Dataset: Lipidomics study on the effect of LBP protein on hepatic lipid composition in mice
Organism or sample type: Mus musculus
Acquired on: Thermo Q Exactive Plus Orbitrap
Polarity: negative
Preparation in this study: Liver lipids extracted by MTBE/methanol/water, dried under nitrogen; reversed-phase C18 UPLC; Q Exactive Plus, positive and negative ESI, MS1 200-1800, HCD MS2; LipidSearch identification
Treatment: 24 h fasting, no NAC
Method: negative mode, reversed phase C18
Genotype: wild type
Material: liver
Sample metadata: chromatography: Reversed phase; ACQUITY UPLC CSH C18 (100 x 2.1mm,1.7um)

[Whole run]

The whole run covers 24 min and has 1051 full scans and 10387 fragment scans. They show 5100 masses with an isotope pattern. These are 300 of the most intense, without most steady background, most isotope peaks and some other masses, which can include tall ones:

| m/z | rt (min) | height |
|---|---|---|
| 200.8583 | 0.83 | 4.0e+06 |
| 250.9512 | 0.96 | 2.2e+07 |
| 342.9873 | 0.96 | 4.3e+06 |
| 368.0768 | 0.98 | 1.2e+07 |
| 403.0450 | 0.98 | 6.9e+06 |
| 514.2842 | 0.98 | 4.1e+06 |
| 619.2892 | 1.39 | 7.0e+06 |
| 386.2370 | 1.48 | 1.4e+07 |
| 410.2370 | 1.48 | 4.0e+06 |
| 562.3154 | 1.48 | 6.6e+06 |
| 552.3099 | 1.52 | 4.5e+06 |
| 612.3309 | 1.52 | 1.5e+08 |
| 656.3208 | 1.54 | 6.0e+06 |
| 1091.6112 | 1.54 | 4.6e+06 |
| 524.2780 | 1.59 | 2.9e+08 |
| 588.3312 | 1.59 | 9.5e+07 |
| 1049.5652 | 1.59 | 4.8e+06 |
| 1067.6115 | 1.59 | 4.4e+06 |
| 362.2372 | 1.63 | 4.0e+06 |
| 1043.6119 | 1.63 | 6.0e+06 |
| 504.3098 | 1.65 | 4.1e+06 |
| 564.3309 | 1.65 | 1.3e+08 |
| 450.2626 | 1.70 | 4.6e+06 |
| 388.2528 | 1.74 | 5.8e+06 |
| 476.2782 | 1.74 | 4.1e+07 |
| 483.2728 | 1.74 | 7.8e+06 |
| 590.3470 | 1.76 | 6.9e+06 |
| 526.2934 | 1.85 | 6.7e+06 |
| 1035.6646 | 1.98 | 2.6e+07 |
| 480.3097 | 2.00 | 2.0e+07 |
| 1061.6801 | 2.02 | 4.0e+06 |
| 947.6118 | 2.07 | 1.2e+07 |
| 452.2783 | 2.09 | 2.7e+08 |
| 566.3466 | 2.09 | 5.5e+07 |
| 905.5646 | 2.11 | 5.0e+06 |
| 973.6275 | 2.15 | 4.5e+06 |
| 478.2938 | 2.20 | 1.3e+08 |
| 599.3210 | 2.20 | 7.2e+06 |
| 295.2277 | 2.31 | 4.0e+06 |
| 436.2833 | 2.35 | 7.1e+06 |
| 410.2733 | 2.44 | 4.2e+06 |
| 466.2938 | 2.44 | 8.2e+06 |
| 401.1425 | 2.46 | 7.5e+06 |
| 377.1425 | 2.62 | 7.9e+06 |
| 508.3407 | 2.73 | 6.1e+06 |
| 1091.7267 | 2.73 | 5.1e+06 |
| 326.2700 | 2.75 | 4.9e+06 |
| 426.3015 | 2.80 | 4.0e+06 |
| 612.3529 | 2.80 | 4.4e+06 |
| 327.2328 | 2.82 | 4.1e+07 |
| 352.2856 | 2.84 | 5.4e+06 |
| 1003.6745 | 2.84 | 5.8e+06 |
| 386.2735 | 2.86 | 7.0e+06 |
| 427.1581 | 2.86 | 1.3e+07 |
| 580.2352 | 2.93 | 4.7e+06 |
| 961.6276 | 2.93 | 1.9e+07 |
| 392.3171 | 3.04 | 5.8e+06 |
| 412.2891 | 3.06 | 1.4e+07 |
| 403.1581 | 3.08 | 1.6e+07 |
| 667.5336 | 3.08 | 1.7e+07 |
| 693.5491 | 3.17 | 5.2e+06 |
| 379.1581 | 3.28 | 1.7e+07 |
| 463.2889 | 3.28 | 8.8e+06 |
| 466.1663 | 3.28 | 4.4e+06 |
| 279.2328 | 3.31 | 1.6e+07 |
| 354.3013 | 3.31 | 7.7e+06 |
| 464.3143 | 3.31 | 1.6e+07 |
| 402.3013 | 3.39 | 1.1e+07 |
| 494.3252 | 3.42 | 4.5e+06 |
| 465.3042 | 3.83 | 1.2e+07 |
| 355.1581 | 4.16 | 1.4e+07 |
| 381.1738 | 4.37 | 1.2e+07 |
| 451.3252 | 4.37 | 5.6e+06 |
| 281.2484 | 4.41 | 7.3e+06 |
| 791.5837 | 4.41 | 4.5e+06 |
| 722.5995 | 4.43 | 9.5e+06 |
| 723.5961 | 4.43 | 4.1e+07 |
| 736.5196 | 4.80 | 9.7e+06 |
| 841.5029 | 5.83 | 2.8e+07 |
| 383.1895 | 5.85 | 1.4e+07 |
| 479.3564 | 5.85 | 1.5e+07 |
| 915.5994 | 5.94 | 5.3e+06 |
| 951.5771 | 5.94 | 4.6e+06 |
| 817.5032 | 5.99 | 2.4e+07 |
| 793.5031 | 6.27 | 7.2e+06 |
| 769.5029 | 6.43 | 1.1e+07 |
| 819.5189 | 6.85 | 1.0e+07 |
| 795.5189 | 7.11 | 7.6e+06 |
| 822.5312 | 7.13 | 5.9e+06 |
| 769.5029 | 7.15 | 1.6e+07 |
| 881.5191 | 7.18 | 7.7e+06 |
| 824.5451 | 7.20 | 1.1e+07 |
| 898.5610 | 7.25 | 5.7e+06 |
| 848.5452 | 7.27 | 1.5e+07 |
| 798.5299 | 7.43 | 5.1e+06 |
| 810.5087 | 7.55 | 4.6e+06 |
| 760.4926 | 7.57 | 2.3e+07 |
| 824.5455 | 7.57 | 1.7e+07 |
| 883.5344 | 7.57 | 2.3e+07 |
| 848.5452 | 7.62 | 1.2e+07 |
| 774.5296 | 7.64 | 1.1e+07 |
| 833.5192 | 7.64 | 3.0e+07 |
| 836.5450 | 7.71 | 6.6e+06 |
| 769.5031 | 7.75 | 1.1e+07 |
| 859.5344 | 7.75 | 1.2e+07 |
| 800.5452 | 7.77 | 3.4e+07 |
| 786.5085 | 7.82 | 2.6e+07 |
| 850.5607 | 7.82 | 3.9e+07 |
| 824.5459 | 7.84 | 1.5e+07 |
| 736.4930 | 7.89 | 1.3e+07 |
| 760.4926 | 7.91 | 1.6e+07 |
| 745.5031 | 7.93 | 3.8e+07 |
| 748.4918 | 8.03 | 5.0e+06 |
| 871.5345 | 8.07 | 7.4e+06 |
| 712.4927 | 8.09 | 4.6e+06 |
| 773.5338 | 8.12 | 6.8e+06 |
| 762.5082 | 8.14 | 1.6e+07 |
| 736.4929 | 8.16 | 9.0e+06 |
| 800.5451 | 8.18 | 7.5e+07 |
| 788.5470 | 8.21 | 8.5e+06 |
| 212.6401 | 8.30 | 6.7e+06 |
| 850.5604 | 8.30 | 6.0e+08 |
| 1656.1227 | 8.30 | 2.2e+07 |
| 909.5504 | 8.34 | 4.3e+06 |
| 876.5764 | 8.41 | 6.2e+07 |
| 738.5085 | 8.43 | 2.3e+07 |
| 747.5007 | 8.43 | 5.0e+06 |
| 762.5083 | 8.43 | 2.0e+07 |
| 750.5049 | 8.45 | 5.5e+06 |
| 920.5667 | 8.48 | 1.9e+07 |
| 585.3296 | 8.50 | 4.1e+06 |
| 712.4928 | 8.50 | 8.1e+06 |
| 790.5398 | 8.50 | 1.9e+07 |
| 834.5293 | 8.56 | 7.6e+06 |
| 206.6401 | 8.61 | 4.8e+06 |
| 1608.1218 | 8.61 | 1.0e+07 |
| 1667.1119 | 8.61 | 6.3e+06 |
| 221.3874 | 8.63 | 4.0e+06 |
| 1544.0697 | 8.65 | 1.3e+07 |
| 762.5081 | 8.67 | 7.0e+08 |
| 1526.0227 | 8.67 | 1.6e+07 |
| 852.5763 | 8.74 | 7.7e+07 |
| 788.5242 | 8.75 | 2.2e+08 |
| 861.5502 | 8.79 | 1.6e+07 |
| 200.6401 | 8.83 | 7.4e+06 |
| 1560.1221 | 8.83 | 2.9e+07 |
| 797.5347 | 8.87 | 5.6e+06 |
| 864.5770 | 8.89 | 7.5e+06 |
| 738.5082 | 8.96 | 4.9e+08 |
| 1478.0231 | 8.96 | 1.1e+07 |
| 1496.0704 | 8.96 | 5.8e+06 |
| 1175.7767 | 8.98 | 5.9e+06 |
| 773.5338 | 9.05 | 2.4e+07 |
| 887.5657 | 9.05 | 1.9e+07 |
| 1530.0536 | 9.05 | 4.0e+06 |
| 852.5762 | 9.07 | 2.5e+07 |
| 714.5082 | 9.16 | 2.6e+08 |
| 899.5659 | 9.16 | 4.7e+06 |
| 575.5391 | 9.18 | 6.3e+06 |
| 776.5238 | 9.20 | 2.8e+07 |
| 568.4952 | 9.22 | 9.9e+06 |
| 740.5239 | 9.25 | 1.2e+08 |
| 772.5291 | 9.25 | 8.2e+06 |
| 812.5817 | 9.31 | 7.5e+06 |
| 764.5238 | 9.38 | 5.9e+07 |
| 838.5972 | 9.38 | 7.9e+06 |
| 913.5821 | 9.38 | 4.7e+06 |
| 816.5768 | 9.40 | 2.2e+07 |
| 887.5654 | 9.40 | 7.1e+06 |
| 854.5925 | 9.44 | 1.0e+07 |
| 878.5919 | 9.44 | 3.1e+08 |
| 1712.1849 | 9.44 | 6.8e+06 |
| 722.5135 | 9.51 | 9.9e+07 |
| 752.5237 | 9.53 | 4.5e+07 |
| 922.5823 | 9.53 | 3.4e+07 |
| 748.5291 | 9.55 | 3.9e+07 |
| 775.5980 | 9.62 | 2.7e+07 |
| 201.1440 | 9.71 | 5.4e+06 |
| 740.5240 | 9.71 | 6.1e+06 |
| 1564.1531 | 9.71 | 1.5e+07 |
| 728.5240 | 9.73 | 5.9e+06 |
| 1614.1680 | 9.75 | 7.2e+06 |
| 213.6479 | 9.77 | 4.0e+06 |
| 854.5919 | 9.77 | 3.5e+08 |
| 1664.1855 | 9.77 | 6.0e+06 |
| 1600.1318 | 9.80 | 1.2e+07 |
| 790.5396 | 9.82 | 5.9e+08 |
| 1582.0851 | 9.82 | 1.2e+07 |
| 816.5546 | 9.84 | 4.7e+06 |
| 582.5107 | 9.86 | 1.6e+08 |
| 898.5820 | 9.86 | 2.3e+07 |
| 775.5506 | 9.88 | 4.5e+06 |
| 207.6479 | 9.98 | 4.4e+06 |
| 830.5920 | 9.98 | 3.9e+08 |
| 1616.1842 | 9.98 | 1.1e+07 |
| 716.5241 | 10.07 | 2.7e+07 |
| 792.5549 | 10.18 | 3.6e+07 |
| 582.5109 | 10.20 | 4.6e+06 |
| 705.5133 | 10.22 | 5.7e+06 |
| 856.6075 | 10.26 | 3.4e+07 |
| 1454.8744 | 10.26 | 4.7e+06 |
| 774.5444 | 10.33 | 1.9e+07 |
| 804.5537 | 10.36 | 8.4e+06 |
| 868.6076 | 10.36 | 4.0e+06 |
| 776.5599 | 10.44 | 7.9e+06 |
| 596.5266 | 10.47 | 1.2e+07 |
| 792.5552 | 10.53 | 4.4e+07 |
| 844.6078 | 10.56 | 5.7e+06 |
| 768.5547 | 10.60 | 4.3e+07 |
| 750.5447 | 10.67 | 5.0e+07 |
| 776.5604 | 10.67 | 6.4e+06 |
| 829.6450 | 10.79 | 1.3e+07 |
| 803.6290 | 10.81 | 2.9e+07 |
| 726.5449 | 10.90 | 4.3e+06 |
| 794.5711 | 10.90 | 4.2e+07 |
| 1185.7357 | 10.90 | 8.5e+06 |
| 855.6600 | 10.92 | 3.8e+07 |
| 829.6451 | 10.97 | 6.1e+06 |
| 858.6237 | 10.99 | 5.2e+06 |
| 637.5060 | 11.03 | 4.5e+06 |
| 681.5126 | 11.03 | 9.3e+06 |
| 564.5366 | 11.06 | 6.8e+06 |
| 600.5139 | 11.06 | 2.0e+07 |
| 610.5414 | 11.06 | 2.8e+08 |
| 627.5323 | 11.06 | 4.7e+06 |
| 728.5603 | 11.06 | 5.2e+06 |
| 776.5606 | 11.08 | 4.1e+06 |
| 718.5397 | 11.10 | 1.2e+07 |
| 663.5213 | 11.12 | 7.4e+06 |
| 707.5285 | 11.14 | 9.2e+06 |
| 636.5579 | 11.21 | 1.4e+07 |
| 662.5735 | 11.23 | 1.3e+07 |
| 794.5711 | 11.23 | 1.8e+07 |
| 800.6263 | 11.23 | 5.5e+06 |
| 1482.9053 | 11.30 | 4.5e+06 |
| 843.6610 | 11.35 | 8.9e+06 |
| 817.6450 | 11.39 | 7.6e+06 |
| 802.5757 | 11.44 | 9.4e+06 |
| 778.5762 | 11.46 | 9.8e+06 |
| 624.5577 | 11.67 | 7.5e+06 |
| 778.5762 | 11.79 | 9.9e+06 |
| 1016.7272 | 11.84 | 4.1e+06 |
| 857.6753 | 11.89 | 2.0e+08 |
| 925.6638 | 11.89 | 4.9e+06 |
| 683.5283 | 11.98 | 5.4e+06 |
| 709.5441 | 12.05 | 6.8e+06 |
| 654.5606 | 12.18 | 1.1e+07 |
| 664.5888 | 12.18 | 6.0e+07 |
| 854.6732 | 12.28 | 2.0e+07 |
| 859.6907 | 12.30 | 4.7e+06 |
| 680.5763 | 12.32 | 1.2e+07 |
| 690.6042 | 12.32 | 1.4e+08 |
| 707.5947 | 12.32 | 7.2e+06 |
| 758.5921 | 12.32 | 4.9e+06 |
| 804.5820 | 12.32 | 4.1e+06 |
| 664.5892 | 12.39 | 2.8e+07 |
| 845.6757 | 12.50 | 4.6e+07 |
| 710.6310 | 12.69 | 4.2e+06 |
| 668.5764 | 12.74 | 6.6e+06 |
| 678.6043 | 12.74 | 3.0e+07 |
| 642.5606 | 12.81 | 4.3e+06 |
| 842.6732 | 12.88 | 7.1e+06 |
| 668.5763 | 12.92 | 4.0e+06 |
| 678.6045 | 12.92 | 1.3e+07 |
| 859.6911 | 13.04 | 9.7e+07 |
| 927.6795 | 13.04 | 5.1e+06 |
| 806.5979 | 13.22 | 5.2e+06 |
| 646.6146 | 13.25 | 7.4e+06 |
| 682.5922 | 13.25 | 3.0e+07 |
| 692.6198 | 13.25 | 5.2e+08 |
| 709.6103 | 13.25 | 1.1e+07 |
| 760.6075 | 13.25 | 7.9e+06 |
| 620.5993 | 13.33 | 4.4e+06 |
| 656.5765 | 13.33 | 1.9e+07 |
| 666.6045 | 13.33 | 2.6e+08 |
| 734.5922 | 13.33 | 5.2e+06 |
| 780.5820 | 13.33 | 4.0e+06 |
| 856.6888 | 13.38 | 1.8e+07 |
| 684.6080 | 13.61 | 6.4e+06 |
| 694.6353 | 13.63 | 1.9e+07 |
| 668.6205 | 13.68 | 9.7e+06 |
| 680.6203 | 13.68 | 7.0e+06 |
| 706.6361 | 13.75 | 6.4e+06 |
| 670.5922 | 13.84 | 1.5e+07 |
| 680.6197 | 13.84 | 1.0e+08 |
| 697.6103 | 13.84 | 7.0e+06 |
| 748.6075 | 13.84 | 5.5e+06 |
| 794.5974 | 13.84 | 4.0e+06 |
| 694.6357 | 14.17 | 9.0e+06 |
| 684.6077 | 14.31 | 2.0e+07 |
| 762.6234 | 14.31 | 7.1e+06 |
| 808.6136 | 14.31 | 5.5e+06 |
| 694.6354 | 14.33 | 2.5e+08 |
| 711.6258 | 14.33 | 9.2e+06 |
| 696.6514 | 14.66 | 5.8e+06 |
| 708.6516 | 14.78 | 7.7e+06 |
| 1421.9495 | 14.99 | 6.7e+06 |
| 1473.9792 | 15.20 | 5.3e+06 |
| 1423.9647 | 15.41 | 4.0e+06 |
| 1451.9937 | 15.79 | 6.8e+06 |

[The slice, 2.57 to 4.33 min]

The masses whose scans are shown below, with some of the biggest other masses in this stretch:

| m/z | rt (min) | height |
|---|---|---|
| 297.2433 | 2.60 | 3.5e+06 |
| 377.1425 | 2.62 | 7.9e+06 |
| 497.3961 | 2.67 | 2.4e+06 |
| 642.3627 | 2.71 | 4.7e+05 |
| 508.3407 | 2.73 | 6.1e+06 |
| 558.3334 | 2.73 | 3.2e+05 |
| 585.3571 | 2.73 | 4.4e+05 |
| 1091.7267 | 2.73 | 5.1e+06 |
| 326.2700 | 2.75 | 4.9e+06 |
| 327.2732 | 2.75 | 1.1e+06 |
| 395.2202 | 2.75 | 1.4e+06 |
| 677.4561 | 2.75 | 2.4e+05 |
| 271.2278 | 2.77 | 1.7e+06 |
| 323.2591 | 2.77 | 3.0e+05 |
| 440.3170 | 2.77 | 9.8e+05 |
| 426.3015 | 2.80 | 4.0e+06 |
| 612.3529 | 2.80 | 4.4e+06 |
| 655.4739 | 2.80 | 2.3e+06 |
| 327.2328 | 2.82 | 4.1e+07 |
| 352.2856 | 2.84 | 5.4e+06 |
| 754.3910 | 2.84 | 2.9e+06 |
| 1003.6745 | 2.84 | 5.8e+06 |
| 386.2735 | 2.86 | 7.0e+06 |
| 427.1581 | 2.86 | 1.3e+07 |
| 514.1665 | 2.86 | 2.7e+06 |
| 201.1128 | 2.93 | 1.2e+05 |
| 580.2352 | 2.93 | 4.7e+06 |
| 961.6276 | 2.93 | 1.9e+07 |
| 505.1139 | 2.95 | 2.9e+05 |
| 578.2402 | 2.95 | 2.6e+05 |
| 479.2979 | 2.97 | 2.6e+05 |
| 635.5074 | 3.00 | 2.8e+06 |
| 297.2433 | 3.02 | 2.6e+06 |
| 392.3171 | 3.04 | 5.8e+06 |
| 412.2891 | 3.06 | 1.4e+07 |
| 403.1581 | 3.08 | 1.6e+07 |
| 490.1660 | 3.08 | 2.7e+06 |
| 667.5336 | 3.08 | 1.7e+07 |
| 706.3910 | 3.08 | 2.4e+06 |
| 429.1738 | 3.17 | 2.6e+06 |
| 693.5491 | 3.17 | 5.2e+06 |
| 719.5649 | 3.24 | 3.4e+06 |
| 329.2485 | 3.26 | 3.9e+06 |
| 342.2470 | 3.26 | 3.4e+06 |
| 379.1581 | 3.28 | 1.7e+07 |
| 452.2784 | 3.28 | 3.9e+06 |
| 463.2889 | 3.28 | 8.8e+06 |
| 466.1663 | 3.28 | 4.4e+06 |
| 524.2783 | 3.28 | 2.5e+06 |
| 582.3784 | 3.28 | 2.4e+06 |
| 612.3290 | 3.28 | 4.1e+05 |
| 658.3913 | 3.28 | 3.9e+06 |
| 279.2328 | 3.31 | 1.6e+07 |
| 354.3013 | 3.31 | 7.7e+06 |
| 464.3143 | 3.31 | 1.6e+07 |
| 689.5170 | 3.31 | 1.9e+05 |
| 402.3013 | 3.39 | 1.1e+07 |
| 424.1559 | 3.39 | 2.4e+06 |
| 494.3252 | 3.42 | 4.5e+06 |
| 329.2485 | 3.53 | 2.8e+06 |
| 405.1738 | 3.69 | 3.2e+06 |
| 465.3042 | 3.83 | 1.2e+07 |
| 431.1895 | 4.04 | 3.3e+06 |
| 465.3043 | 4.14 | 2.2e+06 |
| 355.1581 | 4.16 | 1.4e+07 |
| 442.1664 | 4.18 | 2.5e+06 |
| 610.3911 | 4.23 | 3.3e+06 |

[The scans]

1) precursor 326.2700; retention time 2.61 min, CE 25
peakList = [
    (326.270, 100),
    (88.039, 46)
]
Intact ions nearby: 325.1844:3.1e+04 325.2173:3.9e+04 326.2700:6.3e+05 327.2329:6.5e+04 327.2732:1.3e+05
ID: Ion formula probably C19H36NO3-.

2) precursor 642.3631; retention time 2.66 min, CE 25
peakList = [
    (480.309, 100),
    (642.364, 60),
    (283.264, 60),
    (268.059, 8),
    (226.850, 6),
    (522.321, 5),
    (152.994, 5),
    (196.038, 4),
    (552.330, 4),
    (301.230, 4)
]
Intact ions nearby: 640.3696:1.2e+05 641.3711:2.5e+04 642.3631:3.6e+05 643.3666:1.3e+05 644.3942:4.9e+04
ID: Ion C29H57NO12P-, likely [M-H]- of C29H58NO12P; structure open.
Peak formulas, by exact mass: 642.364 precursor | 552.330 C26H51NO9P- loss of C3H6O3 | 522.321 C25H49NO8P- | 480.309 C23H47NO7P- | 283.264 C18H35O2- | 268.059 C8H15NO7P- | 196.038 C5H11NO5P-
Structure candidates for C29H58NO12P [M-H]-, most likely first: CCCCCCCCCCCCCCCCCC(=O)OCC(O)COP(=O)(O)OCCNCC1(O)OCC(O)C(O)C1O, p=0.31 | CCCCCCCCCCCCCCCCCC(=O)OC(CO)COP(=O)(O)OCCNCC1(O)OCC(O)C(O)C1O, p=0.20 | CCCCCCCCCCCCCCCCCC(=O)OC(COC1OC(CO)C(O)C(O)C1O)COP(=O)(O)OCCN (in silico), p=0.03 | CCCCCCCCCCCCCCCCCC(=O)OCC(O)COP(=O)(O)OCCNC1OC(CO)C(O)C(O)C1O (in silico), p=0.03 | other, p=0.43

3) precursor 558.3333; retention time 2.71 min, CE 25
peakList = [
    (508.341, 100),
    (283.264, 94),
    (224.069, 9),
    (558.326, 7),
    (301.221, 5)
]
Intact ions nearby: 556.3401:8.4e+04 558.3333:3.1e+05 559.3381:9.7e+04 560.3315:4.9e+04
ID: Composition C26H54ClNO7P-; not identified further.

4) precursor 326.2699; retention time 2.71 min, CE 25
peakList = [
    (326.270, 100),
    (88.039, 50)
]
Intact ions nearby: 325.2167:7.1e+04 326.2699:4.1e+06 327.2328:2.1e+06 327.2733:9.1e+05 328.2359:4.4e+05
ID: Ion formula probably C19H36NO3-.

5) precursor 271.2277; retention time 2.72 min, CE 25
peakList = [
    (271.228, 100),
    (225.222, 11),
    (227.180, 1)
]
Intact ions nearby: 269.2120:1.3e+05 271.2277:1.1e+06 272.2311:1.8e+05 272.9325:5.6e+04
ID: Composition C16H31O3-; not identified further. This scan alone may not settle the call.
Peak formulas, by exact mass: 271.228 precursor | 225.222 C15H29O- loss of CH2O2

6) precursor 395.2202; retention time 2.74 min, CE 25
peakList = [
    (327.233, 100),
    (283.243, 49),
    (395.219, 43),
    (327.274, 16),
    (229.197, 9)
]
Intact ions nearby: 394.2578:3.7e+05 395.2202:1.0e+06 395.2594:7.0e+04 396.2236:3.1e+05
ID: A weak lead: FA 22:6, C22H32O2, [M-H+HCOONa]-. This ion alone may not settle the call.
Peak formulas, by exact mass: 395.219 precursor | 327.233 C22H31O2- loss of CHNaO2 | 283.243 C21H31- | 229.197 C17H25-

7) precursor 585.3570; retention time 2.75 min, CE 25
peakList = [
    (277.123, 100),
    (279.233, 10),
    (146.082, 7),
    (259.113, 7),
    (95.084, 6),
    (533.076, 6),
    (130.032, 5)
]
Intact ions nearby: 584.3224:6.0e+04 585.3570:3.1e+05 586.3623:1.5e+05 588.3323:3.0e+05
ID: Ion formula probably C30H53N2O7S-.
Peak formulas, by exact mass: 279.233 C18H31O2- | 146.082 C6H12NO3-

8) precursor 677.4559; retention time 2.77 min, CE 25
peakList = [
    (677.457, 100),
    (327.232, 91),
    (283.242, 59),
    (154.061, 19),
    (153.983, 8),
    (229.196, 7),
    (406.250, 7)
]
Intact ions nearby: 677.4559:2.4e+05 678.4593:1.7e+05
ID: Appears at about the same time as scan 6, and the two masses fit one molecule, C22H32O2, as [M-H+HCOONa]- there and [2M+Na-2H]- here. That would make the ion C44H62NaO4-.
Peak formulas, by exact mass: 677.457 precursor | 327.232 C22H31O2- | 283.242 C21H31- | 229.196 C17H25-

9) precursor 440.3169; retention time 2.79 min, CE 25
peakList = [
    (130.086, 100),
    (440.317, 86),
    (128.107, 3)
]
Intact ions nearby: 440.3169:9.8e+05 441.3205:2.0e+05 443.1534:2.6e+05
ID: A weak lead: FA 22:6 amide of leucine, C28H43NO3, [M-H]-. This scan alone may not settle the call.
Peak formulas, by exact mass: 440.317 precursor | 130.086 C6H12NO2-

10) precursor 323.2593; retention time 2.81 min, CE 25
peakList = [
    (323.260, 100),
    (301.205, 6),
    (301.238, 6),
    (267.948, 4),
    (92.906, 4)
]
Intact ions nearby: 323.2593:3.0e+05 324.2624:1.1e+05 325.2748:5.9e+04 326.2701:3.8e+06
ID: Ion formula probably C20H35O3-. This scan alone may not settle the call.

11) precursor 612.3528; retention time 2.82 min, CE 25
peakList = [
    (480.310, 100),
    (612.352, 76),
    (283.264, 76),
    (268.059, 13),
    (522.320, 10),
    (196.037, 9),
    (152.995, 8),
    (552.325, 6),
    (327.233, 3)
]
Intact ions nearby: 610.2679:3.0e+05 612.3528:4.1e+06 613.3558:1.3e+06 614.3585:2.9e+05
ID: Ion formula probably C28H55NO11P-. This ion alone may not settle the call.
Peak formulas, by exact mass: 612.352 precursor | 522.320 C25H49NO8P- loss of C3H6O3 | 480.310 C23H47NO7P- | 283.264 C18H35O2- | 268.059 C8H15NO7P- | 196.037 C5H11NO5P- | 152.995 C3H6O5P-

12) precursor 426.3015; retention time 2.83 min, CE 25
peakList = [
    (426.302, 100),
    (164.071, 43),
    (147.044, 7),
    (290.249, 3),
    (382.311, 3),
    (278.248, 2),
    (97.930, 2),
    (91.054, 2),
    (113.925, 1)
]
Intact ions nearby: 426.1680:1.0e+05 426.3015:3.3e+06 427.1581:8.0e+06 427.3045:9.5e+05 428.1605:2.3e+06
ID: A weak lead: FA 18:2 amide of phenylalanine, C27H41NO3, [M-H]-.
Peak formulas, by exact mass: 426.302 precursor | 382.311 C26H40NO- loss of CO2 | 290.249 C19H32NO- | 278.248 C18H32NO- | 164.071 C9H10NO2- | 147.044 C9H7O2-

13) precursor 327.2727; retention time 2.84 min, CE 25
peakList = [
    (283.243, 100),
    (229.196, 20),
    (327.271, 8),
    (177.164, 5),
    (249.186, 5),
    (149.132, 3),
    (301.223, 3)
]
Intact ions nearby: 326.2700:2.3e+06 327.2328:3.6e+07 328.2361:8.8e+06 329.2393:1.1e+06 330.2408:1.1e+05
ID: Ion formula probably C19H36NO3-. What was isolated is the M+1 isotope of that ion. The spectrum may be mixed.

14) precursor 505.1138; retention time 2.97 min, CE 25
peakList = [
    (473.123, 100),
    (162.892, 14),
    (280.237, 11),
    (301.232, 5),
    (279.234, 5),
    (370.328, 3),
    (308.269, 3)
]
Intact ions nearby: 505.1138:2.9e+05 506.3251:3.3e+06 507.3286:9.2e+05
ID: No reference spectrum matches. Ranked ion formulas (unconfirmed): C27H21O10-, score 0.22.

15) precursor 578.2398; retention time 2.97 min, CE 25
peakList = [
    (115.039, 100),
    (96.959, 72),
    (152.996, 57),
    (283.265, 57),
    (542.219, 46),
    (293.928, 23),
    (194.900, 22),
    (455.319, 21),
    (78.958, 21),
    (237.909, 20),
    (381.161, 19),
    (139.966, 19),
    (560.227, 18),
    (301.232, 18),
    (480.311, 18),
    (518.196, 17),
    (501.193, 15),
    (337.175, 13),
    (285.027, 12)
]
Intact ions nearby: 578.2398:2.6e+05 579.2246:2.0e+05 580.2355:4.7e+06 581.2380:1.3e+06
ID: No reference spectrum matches. Formula: undetermined. Precursor loses H2O to 560.227, 2 H2O to 542.219.

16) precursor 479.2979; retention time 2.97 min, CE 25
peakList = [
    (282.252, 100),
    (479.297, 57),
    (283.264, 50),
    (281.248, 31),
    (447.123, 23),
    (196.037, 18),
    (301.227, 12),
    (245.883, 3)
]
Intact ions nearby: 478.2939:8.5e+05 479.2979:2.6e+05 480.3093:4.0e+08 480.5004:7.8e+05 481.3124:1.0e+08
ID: Composition C23H45NO7P-; not identified further. What was isolated is the M+1 isotope of that ion.

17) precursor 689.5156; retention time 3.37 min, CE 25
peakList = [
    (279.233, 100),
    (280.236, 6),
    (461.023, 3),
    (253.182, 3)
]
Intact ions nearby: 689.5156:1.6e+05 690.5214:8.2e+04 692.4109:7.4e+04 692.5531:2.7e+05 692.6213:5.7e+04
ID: Ion formula probably C45H69O5-.
Peak formulas, by exact mass: 279.233 C18H31O2-

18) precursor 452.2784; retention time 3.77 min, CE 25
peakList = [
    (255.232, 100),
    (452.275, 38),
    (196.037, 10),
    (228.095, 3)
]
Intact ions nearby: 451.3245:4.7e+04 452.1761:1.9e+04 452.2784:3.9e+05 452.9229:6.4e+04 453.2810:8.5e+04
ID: Level 3: LPE 16:0 | C21H44NO7P | [M-H]-. Branching and the place of the chain on the backbone are not determined.
Peak formulas, by exact mass: 452.275 precursor | 255.232 C16H31O2- | 196.037 C5H11NO5P-

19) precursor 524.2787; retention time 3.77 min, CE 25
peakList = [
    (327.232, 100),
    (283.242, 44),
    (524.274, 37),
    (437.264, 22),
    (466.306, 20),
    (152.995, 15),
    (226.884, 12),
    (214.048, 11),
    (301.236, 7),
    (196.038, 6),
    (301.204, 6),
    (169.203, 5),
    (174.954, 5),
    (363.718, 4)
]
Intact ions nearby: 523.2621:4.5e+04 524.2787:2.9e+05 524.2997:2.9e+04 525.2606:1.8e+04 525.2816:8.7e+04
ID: Fragments are those of a lysophosphatidylethanolamine. Mass fits LPE 22:6, C27H44NO7P, as [M-H]-. Double-bond position and branching are not determined.
Peak formulas, by exact mass: 524.274 precursor | 327.232 C22H31O2- | 283.242 C21H31- | 214.048 C5H13NO6P- | 196.038 C5H11NO5P-

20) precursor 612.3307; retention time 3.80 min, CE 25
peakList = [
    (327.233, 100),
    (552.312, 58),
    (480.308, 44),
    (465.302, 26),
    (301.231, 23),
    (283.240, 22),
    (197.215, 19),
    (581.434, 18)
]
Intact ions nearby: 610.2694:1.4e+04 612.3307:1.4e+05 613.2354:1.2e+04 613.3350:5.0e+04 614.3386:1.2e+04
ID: Level 3: LPC 22:6 | C30H50NO7P | [M+HCOO]-.
Peak formulas, by exact mass: 480.308 C23H47NO7P- | 465.302 C26H44NO4P-• | 327.233 C22H31O2-

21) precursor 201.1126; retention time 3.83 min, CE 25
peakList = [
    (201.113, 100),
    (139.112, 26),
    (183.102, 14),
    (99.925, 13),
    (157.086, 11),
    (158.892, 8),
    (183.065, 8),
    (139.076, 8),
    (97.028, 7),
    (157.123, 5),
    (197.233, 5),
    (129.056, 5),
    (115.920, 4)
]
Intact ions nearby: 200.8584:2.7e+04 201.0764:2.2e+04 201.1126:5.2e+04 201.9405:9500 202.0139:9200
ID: Composition C10H17O4-; not identified further.
Peak formulas, by exact mass: 201.113 precursor | 183.102 C10H15O3- loss of H2O | 157.123 C9H17O2- loss of CO2 | 139.112 C9H15O- loss of CH2O3 | 139.076 C8H11O2- loss of C2H6O2 | 129.056 C6H9O3- loss of C4H8O

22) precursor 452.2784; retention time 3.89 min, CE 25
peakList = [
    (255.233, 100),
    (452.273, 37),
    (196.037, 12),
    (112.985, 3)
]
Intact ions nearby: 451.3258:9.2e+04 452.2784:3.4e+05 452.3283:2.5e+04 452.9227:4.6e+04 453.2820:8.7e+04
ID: Fragments are those of a lysophosphatidylethanolamine. Mass fits LPE 16:0, C21H44NO7P, as [M-H]-.
Peak formulas, by exact mass: 452.273 precursor | 255.233 C16H31O2- | 196.037 C5H11NO5P-

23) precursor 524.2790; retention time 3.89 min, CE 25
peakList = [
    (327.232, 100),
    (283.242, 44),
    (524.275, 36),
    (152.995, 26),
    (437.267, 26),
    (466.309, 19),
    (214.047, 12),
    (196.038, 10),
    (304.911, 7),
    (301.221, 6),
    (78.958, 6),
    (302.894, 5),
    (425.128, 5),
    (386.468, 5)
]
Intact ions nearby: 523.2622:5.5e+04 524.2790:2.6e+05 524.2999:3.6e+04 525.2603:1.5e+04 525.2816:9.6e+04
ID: lysophosphatidylethanolamine; LPE 22:6; C27H44NO7P; [M-H]-. The chain is known only by its carbons and double bonds.
Peak formulas, by exact mass: 524.275 precursor | 327.232 C22H31O2- | 283.242 C21H31- | 196.038 C5H11NO5P- | 152.995 C3H6O5P- | 78.958 O3P-

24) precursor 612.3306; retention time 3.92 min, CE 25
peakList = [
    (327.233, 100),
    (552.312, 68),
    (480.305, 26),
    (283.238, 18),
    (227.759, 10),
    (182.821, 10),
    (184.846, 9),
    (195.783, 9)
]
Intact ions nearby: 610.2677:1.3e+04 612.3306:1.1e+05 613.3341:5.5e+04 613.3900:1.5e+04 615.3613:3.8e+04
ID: Lipid: LPC 22:6 (C30H50NO7P, [M+HCOO]-). The chain is known only by its carbons and double bonds.
Peak formulas, by exact mass: 327.233 C22H31O2-

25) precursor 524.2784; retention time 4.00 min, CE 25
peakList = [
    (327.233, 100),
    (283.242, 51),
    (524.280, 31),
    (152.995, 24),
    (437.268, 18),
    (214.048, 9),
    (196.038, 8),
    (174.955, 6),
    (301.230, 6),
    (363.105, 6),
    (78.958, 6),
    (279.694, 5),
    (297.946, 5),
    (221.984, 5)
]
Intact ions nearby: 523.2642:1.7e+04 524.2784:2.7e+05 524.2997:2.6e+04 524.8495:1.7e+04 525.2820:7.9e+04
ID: Lipid: LPE 22:6 (C27H44NO7P, [M-H]-). Double-bond position and branching are not determined.
Peak formulas, by exact mass: 524.280 precursor | 327.233 C22H31O2- | 283.242 C21H31- | 214.048 C5H13NO6P- | 196.038 C5H11NO5P-

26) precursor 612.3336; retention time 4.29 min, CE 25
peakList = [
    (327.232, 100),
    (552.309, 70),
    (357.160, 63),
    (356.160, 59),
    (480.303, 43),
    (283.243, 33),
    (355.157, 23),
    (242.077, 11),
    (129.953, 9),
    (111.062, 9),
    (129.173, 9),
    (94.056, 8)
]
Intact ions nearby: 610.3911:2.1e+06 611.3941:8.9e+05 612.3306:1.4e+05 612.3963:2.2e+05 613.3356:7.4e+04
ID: Likely the lipid LPC 22:6 (C30H50NO7P, [M+HCOO]-). This scan alone may not settle the call. The spectrum may be mixed.
Peak formulas, by exact mass: 552.309 C29H47NO7P- loss of C2H4O2 | 327.232 C22H31O2- | 283.243 C21H31-

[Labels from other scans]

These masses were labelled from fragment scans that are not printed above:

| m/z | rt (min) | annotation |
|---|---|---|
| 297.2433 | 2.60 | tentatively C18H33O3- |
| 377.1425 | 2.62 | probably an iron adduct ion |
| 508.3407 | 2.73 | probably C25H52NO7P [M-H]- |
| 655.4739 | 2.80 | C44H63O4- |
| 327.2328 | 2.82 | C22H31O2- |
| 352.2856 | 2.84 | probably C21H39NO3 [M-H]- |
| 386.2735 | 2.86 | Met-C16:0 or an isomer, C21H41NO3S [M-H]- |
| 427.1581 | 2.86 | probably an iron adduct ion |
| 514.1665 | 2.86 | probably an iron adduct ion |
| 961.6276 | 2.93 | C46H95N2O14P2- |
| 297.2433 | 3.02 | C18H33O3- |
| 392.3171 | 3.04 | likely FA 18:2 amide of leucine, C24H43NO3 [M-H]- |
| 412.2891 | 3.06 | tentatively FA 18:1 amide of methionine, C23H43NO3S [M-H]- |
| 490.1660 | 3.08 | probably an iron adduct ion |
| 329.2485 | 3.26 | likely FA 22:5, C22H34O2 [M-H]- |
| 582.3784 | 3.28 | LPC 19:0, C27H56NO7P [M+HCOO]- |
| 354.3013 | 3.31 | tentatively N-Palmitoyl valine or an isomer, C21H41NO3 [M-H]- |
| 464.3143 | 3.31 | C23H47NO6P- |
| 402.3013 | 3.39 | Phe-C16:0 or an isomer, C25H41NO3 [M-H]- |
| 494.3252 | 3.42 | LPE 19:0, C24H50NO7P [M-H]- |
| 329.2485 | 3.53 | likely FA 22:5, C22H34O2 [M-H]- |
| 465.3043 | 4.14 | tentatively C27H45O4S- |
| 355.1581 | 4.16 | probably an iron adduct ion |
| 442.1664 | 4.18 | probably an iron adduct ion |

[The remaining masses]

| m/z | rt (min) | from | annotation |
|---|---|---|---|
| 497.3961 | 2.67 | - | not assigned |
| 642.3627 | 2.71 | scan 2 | probably C29H58NO12P [M-H]- |
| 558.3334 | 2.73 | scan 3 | probably C26H54ClNO7P- |
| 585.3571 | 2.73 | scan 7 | tentatively C30H53N2O7S- |
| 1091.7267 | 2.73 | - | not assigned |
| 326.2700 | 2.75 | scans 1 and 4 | tentatively C19H36NO3- |
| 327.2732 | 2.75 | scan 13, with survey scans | probably an isotope peak of 326.2700 |
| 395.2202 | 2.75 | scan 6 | tentatively FA 22:6, C22H32O2 [M-H+HCOONa]- |
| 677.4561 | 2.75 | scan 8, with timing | probably [2M+Na-2H]- of the molecule that gives 395.2202 (tentatively FA 22:6) |
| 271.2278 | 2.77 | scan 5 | probably C16H31O3- |
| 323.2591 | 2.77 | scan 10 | tentatively C20H35O3- |
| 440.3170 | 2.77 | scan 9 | tentatively FA 22:6 amide of leucine, C28H43NO3 [M-H]- |
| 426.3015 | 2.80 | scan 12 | tentatively FA 18:2 amide of phenylalanine, C27H41NO3 [M-H]- |
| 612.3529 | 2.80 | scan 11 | tentatively C28H55NO11P- |
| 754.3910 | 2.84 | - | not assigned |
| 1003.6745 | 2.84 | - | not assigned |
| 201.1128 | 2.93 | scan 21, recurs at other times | C10H17O4- (perhaps background, or a peak's tail) |
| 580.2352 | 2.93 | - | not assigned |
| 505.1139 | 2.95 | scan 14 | not assigned |
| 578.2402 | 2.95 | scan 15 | not assigned |
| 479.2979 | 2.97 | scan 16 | perhaps an isotope peak of C23H45NO7P- |
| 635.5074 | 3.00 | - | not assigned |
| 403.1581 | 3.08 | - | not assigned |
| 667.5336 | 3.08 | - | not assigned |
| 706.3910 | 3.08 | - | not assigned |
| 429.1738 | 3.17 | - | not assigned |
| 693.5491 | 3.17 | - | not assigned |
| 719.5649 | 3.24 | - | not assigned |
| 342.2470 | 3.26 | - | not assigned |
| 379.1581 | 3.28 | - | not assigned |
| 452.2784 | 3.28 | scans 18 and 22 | LPE 16:0, C21H44NO7P [M-H]- |
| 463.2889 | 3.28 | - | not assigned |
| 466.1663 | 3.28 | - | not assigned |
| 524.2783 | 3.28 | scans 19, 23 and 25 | LPE 22:6, C27H44NO7P [M-H]- |
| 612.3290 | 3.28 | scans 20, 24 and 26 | LPC 22:6, C30H50NO7P [M+HCOO]- |
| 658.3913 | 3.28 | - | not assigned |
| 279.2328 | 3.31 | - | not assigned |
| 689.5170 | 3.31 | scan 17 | tentatively C45H69O5- |
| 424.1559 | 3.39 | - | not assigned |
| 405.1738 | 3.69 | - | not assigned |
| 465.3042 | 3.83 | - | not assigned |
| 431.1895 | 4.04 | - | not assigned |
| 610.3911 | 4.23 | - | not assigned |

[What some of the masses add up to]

- At 2.75 min, 2 masses probably come from one molecule, tentatively FA 22:6 (C22H32O2): 395.2202 [M-H+HCOONa]- and 677.4561 [2M+Na-2H]-.